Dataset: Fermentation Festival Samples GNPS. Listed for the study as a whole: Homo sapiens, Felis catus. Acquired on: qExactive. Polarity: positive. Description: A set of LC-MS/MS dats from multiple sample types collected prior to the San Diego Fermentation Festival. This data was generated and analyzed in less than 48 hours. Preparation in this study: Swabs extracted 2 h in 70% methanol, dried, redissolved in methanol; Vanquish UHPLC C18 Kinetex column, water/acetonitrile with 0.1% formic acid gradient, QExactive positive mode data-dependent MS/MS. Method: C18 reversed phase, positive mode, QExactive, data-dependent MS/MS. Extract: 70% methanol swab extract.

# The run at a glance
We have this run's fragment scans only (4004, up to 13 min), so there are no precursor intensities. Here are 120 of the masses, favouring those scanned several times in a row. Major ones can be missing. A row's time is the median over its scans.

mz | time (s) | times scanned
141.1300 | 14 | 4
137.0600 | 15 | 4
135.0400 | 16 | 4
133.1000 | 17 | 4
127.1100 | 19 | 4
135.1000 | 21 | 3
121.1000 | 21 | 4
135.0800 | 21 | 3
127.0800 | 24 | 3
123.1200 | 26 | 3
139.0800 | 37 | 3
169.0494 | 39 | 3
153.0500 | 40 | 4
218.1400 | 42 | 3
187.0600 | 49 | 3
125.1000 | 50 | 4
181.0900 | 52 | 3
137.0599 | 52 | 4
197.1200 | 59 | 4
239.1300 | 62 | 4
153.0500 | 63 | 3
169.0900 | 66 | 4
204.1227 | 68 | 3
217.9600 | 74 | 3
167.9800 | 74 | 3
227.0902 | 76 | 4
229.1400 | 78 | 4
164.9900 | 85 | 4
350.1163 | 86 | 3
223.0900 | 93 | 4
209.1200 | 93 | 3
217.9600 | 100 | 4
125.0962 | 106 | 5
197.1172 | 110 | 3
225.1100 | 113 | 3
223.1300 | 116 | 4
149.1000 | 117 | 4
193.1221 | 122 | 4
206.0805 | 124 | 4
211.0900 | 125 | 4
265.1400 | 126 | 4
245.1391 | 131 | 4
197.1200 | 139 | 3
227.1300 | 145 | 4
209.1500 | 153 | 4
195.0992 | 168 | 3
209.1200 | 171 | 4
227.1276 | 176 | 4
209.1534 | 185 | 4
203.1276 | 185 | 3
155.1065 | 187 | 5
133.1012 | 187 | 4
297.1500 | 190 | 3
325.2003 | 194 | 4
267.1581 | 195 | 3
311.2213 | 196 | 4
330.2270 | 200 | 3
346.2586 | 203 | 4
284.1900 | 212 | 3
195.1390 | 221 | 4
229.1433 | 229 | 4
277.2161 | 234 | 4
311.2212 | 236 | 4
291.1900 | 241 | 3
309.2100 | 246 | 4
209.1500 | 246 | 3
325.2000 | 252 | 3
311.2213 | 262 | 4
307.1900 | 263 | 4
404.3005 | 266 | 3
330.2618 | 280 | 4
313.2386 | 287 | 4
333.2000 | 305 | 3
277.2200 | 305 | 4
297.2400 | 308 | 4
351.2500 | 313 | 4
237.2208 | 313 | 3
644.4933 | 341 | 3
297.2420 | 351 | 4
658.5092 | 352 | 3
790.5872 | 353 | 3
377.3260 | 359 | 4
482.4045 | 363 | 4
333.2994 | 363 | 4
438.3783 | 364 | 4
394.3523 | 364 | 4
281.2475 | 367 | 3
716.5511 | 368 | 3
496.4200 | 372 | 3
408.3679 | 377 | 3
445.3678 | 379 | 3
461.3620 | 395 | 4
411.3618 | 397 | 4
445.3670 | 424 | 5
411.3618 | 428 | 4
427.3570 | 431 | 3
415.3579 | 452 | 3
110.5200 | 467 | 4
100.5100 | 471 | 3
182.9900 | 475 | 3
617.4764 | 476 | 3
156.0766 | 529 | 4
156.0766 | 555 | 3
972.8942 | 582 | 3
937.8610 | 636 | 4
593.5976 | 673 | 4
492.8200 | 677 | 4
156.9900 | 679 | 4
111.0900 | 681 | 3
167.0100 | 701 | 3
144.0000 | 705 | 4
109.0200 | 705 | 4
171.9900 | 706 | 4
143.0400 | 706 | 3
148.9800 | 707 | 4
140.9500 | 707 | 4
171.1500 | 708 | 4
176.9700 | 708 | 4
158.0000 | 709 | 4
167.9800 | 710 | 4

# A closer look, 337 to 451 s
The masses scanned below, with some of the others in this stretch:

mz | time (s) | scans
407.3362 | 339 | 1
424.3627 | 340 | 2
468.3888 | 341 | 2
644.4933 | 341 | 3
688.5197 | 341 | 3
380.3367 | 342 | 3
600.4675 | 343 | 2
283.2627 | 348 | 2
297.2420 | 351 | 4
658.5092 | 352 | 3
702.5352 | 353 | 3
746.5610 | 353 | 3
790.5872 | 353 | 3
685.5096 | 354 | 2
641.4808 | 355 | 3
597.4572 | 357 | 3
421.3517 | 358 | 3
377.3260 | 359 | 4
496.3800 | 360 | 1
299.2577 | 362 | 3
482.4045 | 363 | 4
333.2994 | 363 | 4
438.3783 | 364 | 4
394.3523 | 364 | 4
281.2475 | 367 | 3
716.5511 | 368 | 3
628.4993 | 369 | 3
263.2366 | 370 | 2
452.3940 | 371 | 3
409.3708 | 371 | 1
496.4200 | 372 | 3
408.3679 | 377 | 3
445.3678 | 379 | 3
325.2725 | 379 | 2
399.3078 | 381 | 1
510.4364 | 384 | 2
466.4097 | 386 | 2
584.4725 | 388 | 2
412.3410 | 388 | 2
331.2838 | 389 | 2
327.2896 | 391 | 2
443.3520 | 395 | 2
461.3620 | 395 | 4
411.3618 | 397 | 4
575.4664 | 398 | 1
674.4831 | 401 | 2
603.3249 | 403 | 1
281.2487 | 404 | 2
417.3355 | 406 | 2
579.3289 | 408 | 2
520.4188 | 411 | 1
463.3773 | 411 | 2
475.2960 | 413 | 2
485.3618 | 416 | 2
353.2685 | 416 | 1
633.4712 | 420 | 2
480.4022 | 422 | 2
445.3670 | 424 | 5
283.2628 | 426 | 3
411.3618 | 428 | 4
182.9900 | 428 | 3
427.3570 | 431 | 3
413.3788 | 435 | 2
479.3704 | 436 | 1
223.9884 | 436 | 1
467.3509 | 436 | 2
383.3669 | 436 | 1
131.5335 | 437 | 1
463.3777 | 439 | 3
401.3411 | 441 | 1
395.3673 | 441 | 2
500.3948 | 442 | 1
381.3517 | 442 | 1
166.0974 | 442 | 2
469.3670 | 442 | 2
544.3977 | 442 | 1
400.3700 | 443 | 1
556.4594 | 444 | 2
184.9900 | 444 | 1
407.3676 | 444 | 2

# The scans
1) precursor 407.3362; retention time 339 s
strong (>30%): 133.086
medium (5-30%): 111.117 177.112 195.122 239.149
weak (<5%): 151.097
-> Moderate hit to Laureth-5, CCCCCCCCCCCCOCCOCCOCCOCCOCCO; C22H46O6 as [M+H]+. The formula is firmer than the structure. Branching and double-bond position are not determined by this spectrum. Belongs to Organooxygen compounds.
Peak formulas, by exact mass: 111.117 = C8H15+ | 151.097 = C6H15O4+ | 195.122 = C8H19O5+ | 239.149 = C10H23O6+

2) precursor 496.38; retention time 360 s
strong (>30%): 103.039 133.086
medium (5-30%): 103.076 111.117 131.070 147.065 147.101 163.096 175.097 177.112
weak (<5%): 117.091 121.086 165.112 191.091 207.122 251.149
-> Low-mass fragments fit 147.101 C7H15O3+, 133.086 C6H13O3+, 131.070 C6H11O3+, 111.117 C8H15+, 103.076 C5H11O2+, 103.039 C4H7O3+. Possible markers: 133.086 (polyethylene glycol unit). No formula scored well. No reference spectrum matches.

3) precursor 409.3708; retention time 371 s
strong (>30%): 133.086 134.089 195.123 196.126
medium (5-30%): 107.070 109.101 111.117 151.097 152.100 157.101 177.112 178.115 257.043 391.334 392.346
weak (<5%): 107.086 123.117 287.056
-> Best ion formula, uncertain: C22H50NO5+. What was isolated is the M+1 isotope of that ion. Confidence 0.72.

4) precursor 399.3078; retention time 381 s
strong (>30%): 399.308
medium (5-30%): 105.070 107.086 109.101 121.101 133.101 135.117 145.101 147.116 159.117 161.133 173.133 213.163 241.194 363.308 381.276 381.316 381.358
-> Low-mass fragments fit 173.133 C13H17+, 161.133 C12H17+, 159.117 C12H15+, 147.116 C11H15+, 145.101 C11H13+, 135.117 C10H15+, 133.101 C10H13+, 109.101 C8H13+, 107.086 C8H11+, 105.070 C8H9+. No formula scored well. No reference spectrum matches.

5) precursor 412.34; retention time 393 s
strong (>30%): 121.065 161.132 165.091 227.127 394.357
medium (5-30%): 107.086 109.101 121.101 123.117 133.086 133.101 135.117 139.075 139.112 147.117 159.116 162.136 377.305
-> Low-mass fragments fit 161.132 C12H17+, 159.116 C12H15+, 147.117 C11H15+, 139.112 C9H15O+, 135.117 C10H15+, 133.101 C10H13+, 133.086 C6H13O3+, 123.117 C9H15+, 121.065 C8H9O+, 109.101 C8H13+, 107.086 C8H11+. Possible markers: 133.086 (polyethylene glycol unit). No formula scored well. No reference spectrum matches.

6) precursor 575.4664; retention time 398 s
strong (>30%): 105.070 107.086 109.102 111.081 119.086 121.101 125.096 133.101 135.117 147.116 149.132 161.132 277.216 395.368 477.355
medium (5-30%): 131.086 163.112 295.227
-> Low-mass fragments fit 163.112 C11H15O+, 161.132 C12H17+, 149.132 C11H17+, 147.116 C11H15+, 135.117 C10H15+, 133.101 C10H13+, 131.086 C10H11+, 125.096 C8H13O+, 119.086 C9H11+, 111.081 C7H11O+, 109.102 C8H13+, 107.086 C8H11+, 105.070 C8H9+. No formula scored well. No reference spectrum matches.

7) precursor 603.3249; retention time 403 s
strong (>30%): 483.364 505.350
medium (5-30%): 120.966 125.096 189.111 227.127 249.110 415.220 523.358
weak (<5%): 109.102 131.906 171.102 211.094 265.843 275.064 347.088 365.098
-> Low-mass fragments fit 125.096 C8H13O+. No formula scored well. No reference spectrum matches.

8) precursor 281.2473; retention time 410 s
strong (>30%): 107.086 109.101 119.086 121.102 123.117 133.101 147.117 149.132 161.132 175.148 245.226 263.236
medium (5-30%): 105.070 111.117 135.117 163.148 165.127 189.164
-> C18H32O2, [M+H]+: FA 18:2 or an isomer (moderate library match).
Peak formulas, by exact mass: 105.070 = C8H9+ | 107.086 = C8H11+ | 109.101 = C8H13+ | 111.117 = C8H15+ | 119.086 = C9H11+ | 123.117 = C9H15+ | 133.101 = C10H13+ | 135.117 = C10H15+ | 147.117 = C11H15+ | 149.132 = C11H17+ | 163.148 = C12H19+ | 165.127 = C11H17O+ | 245.226 = C18H29+ | 263.236 = C18H31O+

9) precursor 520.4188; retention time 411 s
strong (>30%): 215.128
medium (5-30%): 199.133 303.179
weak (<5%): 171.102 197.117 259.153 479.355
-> No formula scored well. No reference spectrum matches.

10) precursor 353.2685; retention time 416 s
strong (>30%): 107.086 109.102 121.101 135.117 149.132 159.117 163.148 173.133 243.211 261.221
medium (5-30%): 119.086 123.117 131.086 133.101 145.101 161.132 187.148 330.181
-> [M+H]+ of C21H36O4. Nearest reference: MG 18:3; the fit is partial. Belongs to monoacylglycerol.
Peak formulas, by exact mass: 107.086 = C8H11+ | 109.102 = C8H13+ | 119.086 = C9H11+ | 123.117 = C9H15+ | 131.086 = C10H11+ | 133.101 = C10H13+ | 135.117 = C10H15+ | 145.101 = C11H13+ | 149.132 = C11H17+ | 159.117 = C12H15+ | 161.132 = C12H17+ | 163.148 = C12H19+ | 173.133 = C13H17+ | 187.148 = C14H19+ | 243.211 = C18H27+ | 261.221 = C18H29O+

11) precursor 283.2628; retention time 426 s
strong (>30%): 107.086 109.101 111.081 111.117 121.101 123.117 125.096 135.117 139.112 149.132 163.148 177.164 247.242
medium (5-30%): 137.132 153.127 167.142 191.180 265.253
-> Tentative: FA 18:1 (C18H34O2, [M+H]+). Class: fatty acid.
Peak formulas, by exact mass: 107.086 = C8H11+ | 109.101 = C8H13+ | 111.081 = C7H11O+ | 111.117 = C8H15+ | 123.117 = C9H15+ | 125.096 = C8H13O+ | 135.117 = C10H15+ | 137.132 = C10H17+ | 139.112 = C9H15O+ | 149.132 = C11H17+ | 153.127 = C10H17O+ | 167.142 = C11H19O+ | 247.242 = C18H31+ | 265.253 = C18H33O+

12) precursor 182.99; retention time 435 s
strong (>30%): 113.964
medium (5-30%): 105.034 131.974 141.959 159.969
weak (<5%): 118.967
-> Reads as inorganic or metal-containing ion. Confidence 0.80.

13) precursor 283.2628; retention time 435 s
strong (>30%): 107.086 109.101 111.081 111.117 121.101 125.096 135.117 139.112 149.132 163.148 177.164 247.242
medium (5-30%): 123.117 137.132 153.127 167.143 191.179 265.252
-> [M+H]+ of C18H34O2. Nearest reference: FA 18:1; the fit is partial. Belongs to fatty acid.
Peak formulas, by exact mass: 107.086 = C8H11+ | 109.101 = C8H13+ | 111.081 = C7H11O+ | 111.117 = C8H15+ | 123.117 = C9H15+ | 125.096 = C8H13O+ | 135.117 = C10H15+ | 137.132 = C10H17+ | 139.112 = C9H15O+ | 149.132 = C11H17+ | 153.127 = C10H17O+ | 167.143 = C11H19O+ | 247.242 = C18H31+ | 265.252 = C18H33O+

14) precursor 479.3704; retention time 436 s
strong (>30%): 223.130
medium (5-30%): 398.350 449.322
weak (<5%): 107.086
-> No formula scored well. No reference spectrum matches.

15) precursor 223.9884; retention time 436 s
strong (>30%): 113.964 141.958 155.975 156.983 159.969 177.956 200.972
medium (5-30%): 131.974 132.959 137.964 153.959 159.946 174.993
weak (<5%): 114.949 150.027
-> Reads as inorganic or metal-containing ion. Confidence 0.80.

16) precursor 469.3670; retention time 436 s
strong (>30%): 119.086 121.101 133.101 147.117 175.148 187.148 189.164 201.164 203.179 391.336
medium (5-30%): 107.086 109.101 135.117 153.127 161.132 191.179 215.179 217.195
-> [M+H]+ of C31H48O3. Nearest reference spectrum methyl betulonate, C=C(C)C1CCC2(C(=O)OC)CCC3(C)C(CCC4C5(C)CCC(=O)C(C)(C)C5CCC43C)C12; the fit is partial, so an isomer is as likely. Class: Lipids and lipid-like molecules / Prenol lipids.
Peak formulas, by exact mass: 107.086 = C8H11+ | 109.101 = C8H13+ | 119.086 = C9H11+ | 133.101 = C10H13+ | 135.117 = C10H15+ | 147.117 = C11H15+ | 161.132 = C12H17+ | 175.148 = C13H19+ | 187.148 = C14H19+ | 189.164 = C14H21+ | 191.179 = C14H23+ | 201.164 = C15H21+ | 203.179 = C15H23+ | 215.179 = C16H23+ | 391.336 = C29H43+

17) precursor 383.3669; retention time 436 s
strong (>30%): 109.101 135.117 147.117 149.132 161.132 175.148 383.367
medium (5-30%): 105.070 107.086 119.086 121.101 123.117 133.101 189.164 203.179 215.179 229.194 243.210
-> Low-mass fragments fit 161.132 C12H17+, 149.132 C11H17+, 147.117 C11H15+, 135.117 C10H15+, 133.101 C10H13+, 123.117 C9H15+, 119.086 C9H11+, 109.101 C8H13+, 107.086 C8H11+, 105.070 C8H9+. No formula scored well. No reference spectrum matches.

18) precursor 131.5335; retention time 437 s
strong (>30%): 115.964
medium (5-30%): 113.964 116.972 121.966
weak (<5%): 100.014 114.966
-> Reads as inorganic or metal-containing ion. Confidence 0.80.

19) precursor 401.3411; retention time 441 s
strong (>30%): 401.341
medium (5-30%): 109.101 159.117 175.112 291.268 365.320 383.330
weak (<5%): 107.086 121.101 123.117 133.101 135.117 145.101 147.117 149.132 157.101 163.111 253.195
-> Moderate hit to 7-Oxocholesterol, CC(C)CCCC(C)C1CCC2C3C(=O)C=C4CC(O)CCC4(C)C3CCC12C; C27H44O2 as [M+H]+. The formula is firmer than the structure.
Peak formulas, by exact mass: 107.086 = C8H11+ | 109.101 = C8H13+ | 123.117 = C9H15+ | 133.101 = C10H13+ | 135.117 = C10H15+ | 145.101 = C11H13+ | 147.117 = C11H15+ | 149.132 = C11H17+ | 157.101 = C12H13+ | 159.117 = C12H15+ | 163.111 = C11H15O+ | 175.112 = C12H15O+ | 365.320 = C27H41+ | 383.330 = C27H43O+ | 401.341 = C27H45O2+ (precursor)

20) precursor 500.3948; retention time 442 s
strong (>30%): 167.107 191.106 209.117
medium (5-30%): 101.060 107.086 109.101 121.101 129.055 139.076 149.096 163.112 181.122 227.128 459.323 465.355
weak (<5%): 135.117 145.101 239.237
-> Low-mass fragments fit 163.112 C11H15O+, 149.096 C10H13O+, 139.076 C8H11O2+, 129.055 C6H9O3+, 109.101 C8H13+, 107.086 C8H11+, 101.060 C5H9O2+. No formula scored well. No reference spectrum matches.

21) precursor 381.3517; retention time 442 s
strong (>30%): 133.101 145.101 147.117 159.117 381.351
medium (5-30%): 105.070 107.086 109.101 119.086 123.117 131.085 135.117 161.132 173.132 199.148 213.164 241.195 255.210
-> Low-mass fragments fit 173.132 C13H17+, 161.132 C12H17+, 159.117 C12H15+, 147.117 C11H15+, 145.101 C11H13+, 135.117 C10H15+, 133.101 C10H13+, 131.085 C10H11+, 123.117 C9H15+, 119.086 C9H11+, 109.101 C8H13+, 107.086 C8H11+, 105.070 C8H9+. No formula scored well. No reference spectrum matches.

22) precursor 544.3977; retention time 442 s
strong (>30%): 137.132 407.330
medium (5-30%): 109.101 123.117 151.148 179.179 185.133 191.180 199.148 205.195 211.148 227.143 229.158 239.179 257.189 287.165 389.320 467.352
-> Low-mass fragments fit 151.148 C11H19+, 137.132 C10H17+, 123.117 C9H15+, 109.101 C8H13+. No formula scored well. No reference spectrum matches.

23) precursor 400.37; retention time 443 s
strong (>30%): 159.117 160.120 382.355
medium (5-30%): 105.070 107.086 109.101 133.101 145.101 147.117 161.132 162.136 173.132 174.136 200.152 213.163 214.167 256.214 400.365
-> Low-mass fragments fit 173.132 C13H17+, 161.132 C12H17+, 159.117 C12H15+, 147.117 C11H15+, 145.101 C11H13+, 133.101 C10H13+, 109.101 C8H13+, 107.086 C8H11+, 105.070 C8H9+. No formula scored well. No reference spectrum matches.

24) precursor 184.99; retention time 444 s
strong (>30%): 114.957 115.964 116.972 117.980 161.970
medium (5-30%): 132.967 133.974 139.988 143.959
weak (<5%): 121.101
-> Reads as inorganic or metal-containing ion. Confidence 0.80.

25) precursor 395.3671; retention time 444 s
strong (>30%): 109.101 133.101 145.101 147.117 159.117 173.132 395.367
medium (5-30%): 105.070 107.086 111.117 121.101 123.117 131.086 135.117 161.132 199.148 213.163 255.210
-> Low-mass fragments fit 173.132 C13H17+, 161.132 C12H17+, 159.117 C12H15+, 147.117 C11H15+, 145.101 C11H13+, 135.117 C10H15+, 133.101 C10H13+, 131.086 C10H11+, 123.117 C9H15+, 111.117 C8H15+, 109.101 C8H13+, 107.086 C8H11+, 105.070 C8H9+. No formula scored well. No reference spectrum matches.

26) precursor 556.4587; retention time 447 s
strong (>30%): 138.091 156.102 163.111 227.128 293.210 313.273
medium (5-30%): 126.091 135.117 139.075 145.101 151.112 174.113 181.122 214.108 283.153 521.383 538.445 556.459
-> Low-mass fragments fit 174.113 C8H16NO3+, 156.102 C8H14NO2+, 151.112 C10H15O+, 145.101 C11H13+, 138.091 C8H12NO+, 135.117 C10H15+, 126.091 C7H12NO+. No formula scored well. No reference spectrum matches.

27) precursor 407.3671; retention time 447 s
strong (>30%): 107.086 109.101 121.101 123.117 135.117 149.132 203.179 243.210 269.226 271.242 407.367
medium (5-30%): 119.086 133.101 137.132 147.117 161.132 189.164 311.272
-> Low-mass fragments fit 161.132 C12H17+, 149.132 C11H17+, 147.117 C11H15+, 137.132 C10H17+, 135.117 C10H15+, 133.101 C10H13+, 123.117 C9H15+, 119.086 C9H11+, 109.101 C8H13+, 107.086 C8H11+. No formula scored well. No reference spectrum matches.

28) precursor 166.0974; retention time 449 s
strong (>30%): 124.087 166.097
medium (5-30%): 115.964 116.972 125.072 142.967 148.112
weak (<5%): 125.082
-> Low-mass fragments fit 124.087 C6H10N3+. No formula scored well. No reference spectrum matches.

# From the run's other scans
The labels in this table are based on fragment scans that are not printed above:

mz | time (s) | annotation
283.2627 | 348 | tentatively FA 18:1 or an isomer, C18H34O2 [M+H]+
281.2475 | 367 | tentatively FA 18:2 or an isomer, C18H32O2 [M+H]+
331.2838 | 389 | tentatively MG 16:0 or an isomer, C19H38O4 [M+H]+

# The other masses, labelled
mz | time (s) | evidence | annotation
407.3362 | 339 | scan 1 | tentatively Laureth-5 or an isomer, C22H46O6 [M+H]+, usually a lab contaminant
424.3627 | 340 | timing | probably [M+NH4]+ of the molecule that gives 407.3362 (tentatively Laureth-5 or an isomer), usually a lab contaminant
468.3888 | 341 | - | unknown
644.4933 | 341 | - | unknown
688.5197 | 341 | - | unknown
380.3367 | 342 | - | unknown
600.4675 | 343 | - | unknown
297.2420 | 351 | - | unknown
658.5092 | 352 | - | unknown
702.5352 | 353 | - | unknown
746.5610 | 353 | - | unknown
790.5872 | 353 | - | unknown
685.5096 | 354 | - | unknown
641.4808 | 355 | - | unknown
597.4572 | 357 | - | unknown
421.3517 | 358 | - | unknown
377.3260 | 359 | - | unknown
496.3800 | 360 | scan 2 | unknown
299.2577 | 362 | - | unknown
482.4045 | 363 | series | likely an ethoxylated polymer, one of a series with steps of C2H4O
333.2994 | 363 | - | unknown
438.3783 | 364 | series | likely an ethoxylated polymer, one of a series with steps of C2H4O
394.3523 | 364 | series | likely an ethoxylated polymer, one of a series with steps of C2H4O
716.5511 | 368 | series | likely an ethoxylated polymer, one of a series with steps of C2H4O
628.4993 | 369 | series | likely an ethoxylated polymer, one of a series with steps of C2H4O
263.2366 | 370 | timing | probably [M+H-H2O]+ of the molecule that gives 281.2475 (tentatively FA 18:2 or an isomer)
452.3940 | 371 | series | likely an ethoxylated polymer, one of a series with steps of C2H4O
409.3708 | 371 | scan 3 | perhaps an isotope peak of C22H50NO5+
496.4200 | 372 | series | likely an ethoxylated polymer, one of a series with steps of C2H4O
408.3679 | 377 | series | likely an ethoxylated polymer, one of a series with steps of C2H4O
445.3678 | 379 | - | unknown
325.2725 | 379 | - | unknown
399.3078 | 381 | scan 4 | unknown
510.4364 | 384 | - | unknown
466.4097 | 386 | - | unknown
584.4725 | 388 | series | likely an ethoxylated polymer, one of a series with steps of C2H4O
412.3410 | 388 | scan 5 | unknown
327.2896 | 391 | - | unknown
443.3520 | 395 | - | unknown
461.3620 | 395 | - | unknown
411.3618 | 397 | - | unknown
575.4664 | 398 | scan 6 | unknown
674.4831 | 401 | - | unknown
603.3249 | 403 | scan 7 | unknown
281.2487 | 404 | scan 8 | tentatively FA 18:2 or an isomer, C18H32O2 [M+H]+
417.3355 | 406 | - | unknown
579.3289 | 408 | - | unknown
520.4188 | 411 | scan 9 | unknown
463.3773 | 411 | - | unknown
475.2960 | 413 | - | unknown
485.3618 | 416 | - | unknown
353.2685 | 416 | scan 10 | tentatively MG 18:3 or an isomer, C21H36O4 [M+H]+
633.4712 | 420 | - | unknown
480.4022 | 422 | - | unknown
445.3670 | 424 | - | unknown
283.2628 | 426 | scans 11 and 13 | tentatively FA 18:1 or an isomer, C18H34O2 [M+H]+
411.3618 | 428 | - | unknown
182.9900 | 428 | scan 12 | probably an inorganic or metal-containing ion
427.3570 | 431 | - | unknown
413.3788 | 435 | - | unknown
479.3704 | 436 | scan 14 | unknown
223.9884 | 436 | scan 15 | probably an inorganic or metal-containing ion
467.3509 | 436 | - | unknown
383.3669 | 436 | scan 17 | unknown
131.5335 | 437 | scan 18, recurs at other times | probably an inorganic or metal-containing ion (perhaps background, or a peak's tail)
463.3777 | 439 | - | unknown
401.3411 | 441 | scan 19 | tentatively 7-Oxocholesterol or an isomer, C27H44O2 [M+H]+
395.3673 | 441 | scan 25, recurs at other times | unknown (perhaps background, or a peak's tail)
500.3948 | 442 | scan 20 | unknown
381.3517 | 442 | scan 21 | unknown
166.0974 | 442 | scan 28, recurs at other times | unknown (perhaps background, or a peak's tail)
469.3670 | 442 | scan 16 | tentatively methyl betulonate or an isomer, C31H48O3 [M+H]+
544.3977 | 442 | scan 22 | unknown
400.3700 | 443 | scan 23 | unknown
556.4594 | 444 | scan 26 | unknown
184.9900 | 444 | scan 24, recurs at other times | probably an inorganic or metal-containing ion (perhaps background, or a peak's tail)
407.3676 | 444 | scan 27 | unknown

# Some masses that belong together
- At 339 s, 2 masses probably come from one molecule, tentatively Laureth-5 or an isomer (C22H46O6), usually a lab contaminant: 407.3362 [M+H]+ and 424.3627 [M+NH4]+.
- At 367 s, 2 masses probably come from one molecule, tentatively FA 18:2 or an isomer (C18H32O2): 281.2475 [M+H]+ and 263.2366 [M+H-H2O]+.